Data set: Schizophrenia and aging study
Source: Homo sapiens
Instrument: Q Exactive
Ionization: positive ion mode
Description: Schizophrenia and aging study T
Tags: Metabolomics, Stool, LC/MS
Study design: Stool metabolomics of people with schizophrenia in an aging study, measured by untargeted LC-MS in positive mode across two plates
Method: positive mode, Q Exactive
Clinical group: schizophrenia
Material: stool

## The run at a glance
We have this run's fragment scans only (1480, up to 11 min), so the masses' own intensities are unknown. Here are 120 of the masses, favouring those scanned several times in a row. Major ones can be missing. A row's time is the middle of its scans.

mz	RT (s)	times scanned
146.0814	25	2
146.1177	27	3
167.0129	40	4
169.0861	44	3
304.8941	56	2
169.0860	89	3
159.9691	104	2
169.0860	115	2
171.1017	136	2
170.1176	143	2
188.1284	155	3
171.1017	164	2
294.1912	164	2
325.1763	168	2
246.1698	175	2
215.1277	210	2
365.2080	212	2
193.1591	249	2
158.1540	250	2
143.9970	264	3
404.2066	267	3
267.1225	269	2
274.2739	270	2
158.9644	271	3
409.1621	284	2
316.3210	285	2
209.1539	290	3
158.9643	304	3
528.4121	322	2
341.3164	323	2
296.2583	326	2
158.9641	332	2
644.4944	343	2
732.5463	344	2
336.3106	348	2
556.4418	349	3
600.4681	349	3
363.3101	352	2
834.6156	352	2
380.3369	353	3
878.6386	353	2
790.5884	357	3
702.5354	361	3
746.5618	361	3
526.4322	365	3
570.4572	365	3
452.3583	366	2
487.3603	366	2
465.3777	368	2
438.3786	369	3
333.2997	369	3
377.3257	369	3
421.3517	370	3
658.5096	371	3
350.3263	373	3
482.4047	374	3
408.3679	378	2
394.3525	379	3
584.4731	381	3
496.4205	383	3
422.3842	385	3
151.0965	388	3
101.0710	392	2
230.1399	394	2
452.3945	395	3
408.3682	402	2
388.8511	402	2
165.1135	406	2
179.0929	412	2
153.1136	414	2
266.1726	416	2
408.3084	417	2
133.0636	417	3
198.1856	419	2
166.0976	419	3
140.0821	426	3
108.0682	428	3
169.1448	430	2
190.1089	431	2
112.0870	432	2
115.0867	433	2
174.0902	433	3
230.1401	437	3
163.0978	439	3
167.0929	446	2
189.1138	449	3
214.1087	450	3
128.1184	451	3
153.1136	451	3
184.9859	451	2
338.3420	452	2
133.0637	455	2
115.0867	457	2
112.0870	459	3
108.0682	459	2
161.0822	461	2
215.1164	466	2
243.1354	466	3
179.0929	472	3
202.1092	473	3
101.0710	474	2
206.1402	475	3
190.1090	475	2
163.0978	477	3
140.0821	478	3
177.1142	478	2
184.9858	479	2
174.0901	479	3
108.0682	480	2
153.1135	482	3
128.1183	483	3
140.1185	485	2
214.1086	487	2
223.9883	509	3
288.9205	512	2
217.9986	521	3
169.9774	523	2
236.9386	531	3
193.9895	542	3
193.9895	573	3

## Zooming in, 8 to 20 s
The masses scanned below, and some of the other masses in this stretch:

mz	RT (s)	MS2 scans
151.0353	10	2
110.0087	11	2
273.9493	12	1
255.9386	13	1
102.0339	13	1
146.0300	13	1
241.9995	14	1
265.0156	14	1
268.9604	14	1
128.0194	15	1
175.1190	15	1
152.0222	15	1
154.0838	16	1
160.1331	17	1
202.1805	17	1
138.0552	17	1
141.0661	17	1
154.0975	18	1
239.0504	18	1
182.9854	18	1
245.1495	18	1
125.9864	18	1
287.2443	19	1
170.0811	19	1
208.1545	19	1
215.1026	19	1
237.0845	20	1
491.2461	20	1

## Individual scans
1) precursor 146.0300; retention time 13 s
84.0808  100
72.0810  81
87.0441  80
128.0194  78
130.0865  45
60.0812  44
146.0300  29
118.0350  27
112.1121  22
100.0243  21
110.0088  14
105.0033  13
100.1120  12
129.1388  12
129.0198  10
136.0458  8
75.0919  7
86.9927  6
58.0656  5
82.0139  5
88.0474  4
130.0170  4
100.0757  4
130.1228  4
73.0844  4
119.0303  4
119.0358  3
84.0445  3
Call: Likely magnesium adduct ion: MgC3H8NO4+. A better scan would help confirm this. Estimated probability 0.79.

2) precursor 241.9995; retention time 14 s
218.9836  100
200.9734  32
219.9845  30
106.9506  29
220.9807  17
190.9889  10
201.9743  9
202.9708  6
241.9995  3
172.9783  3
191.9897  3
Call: Likely inorganic or metal-containing ion. Estimated probability 0.80.

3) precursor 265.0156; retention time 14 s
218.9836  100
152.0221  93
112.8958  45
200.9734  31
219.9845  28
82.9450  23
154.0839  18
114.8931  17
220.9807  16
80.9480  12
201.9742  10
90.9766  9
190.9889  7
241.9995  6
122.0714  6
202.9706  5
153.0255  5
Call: Likely inorganic or metal-containing ion. Estimated probability 0.80.

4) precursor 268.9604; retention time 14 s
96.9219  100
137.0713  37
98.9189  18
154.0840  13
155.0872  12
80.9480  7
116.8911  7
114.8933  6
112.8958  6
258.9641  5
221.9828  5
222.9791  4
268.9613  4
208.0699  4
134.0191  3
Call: Likely inorganic or metal-containing ion. Estimated probability 0.80.

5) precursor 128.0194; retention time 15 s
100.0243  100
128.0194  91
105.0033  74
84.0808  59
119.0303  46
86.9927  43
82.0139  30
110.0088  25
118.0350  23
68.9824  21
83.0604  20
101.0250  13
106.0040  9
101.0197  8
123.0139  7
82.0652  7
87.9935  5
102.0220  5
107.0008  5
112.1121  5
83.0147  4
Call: Likely magnesium adduct ion: MgC3H6NO3+. Estimated probability 0.73.

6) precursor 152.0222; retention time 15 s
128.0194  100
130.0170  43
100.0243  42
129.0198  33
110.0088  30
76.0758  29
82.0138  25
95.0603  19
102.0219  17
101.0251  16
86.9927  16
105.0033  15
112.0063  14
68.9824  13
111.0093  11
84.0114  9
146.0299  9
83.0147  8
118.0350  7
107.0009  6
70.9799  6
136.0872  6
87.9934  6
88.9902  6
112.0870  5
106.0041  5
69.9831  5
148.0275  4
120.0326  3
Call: Ion formula probably C4H7KN3O+. This ion alone may not settle the call. Some main peaks are unassigned, so the spectrum may be mixed.

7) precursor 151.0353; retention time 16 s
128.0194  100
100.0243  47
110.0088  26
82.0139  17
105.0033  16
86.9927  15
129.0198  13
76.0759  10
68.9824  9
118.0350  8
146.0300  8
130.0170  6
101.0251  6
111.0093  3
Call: Likely magnesium adduct ion: MgC5H7N2O2+. Estimated probability 0.79.

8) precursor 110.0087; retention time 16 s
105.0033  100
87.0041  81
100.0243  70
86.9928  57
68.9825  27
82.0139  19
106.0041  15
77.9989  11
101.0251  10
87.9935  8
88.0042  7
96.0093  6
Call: Likely magnesium adduct ion: MgC3H4NO2+. Estimated probability 0.96.

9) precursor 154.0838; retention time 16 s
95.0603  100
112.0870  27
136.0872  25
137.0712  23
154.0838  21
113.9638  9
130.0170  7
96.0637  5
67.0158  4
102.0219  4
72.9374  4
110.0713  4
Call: Ion formula probably C6H13NNaO2+. This ion alone may not settle the call. Some main peaks are unassigned, so the spectrum may be mixed.

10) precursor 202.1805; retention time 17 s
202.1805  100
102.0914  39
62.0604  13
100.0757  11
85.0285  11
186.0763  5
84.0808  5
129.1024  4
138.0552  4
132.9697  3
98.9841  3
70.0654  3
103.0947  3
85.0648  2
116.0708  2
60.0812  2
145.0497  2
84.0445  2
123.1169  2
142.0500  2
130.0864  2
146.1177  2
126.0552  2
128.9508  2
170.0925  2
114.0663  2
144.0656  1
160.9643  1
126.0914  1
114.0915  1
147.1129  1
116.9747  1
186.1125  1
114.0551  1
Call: Tentatively 4-Hydroxy-1-(2-hydroxyethyl)-2,2,6,6-tetramethylpiperidine, CC1(C)CC(O)CC(C)(C)N1CCO or a related isomer (C11H23NO2, [M+H]+). Estimated probability 0.53.
Ranked candidates for C11H23NO2 [M+H]+:
- 4-Hydroxy-1-(2-hydroxyethyl)-2,2,6,6-tetramethylpiperidine, CC1(C)CC(O)CC(C)(C)N1CCO, p=0.25
- none of these, p=0.75
Assigned peaks:
- 60.0812: C3H10N+ loss of C8H14O2
- 62.0604: C2H8NO+ loss of C9H16O
- 70.0654: C4H8N+ loss of C7H16O2
- 84.0445: C4H6NO+
- 84.0808: C5H10N+ loss of C6H14O2
- 85.0285: C4H5O2+
- 85.0648: C5H9O+ loss of C6H15NO
- 100.0757: C5H10NO+ loss of C6H14O
- 102.0914: C5H12NO+ loss of C6H12O
- 116.0708: C5H10NO2+ loss of C6H14
- 123.1169: C9H15+
- 130.0864: C6H12NO2+ loss of C5H12
- 146.1177: C7H16NO2+ loss of C4H8
- 202.1805: C11H24NO2+ (precursor)

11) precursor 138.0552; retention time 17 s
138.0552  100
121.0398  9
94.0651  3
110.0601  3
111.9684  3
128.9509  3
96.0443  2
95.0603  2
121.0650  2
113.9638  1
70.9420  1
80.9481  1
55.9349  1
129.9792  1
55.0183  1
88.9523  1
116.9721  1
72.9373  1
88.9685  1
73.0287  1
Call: Ion formula probably C7H8NO2+.

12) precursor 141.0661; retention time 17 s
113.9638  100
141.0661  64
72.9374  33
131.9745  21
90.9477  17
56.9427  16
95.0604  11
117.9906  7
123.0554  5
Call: Ion formula probably C6H9N2O2+. Some main peaks are unassigned, so the spectrum may be mixed.

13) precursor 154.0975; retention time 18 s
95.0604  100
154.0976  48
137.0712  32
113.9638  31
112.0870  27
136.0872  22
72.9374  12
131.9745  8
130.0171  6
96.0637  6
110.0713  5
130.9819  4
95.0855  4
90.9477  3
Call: [M+H]+ of C7H11N3O, probably N-Acetylhistamine, CC(=O)NCCc1c[nH]cn1. Estimated probability 0.89.
Ranked candidates for C7H11N3O [M+H]+:
- N-Acetylhistamine, CC(=O)NCCc1c[nH]cn1, p=0.89
- none of these, p=0.11
Assigned peaks:
- 95.0604: C5H7N2+ from *CCc1c[nH]cn1
- 110.0713: C5H8N3+ loss of C2H4O
- 112.0870: C5H10N3+ loss of C2H2O
- 136.0872: C7H10N3+ loss of H2O
- 137.0712: C7H9N2O+ loss of NH3
- 154.0976: C7H12N3O+ (precursor)

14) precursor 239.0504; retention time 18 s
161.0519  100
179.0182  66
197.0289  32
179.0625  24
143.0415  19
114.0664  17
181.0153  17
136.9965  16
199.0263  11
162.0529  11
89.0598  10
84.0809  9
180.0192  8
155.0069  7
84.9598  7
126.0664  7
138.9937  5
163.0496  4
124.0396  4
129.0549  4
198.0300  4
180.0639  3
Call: No annotation.

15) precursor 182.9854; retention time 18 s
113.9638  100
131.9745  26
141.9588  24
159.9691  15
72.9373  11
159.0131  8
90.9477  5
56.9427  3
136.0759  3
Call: Likely inorganic or metal-containing ion. Estimated probability 0.80.

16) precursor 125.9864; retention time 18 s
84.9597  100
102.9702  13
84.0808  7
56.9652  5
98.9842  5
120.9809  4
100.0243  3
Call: Likely calcium adduct ion: CaC3H4NO2+. Estimated probability 0.65.

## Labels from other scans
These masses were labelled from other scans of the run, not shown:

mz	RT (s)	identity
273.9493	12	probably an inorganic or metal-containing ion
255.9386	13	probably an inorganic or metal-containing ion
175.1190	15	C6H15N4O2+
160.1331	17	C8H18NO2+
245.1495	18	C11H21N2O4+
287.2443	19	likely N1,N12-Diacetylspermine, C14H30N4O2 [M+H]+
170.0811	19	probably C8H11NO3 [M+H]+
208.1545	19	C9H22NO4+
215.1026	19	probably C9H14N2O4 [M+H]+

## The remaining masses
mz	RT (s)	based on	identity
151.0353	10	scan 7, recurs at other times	probably a magnesium adduct ion (perhaps background, or a peak's tail)
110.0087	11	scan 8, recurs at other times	probably a magnesium adduct ion (perhaps background, or a peak's tail)
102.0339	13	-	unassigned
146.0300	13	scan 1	probably a magnesium adduct ion
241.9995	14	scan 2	probably an inorganic or metal-containing ion
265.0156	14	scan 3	probably an inorganic or metal-containing ion
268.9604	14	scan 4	probably an inorganic or metal-containing ion
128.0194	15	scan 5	probably a magnesium adduct ion
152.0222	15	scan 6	tentatively C4H7KN3O+ (the spectrum may be mixed)
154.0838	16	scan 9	tentatively C6H13NNaO2+ (the spectrum may be mixed)
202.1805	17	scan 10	tentatively 4-Hydroxy-1-(2-hydroxyethyl)-2,2,6,6-tetramethylpiperidine or an isomer, C11H23NO2 [M+H]+, usually a lab contaminant
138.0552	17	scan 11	tentatively C7H8NO2+
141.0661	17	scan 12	tentatively C6H9N2O2+ (the spectrum may be mixed)
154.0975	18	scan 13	likely N-Acetylhistamine, C7H11N3O [M+H]+
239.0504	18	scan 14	unassigned
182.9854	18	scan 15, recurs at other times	probably an inorganic or metal-containing ion (perhaps background, or a peak's tail)
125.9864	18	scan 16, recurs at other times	probably a calcium adduct ion (perhaps background, or a peak's tail)
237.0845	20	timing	probably [M+Na]+ of the molecule that gives 215.1026 (C9H14N2O4)
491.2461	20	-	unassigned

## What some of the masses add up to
- At 19 s, 2 masses probably come from one molecule, C9H14N2O4: 215.1026 [M+H]+ and 237.0845 [M+Na]+.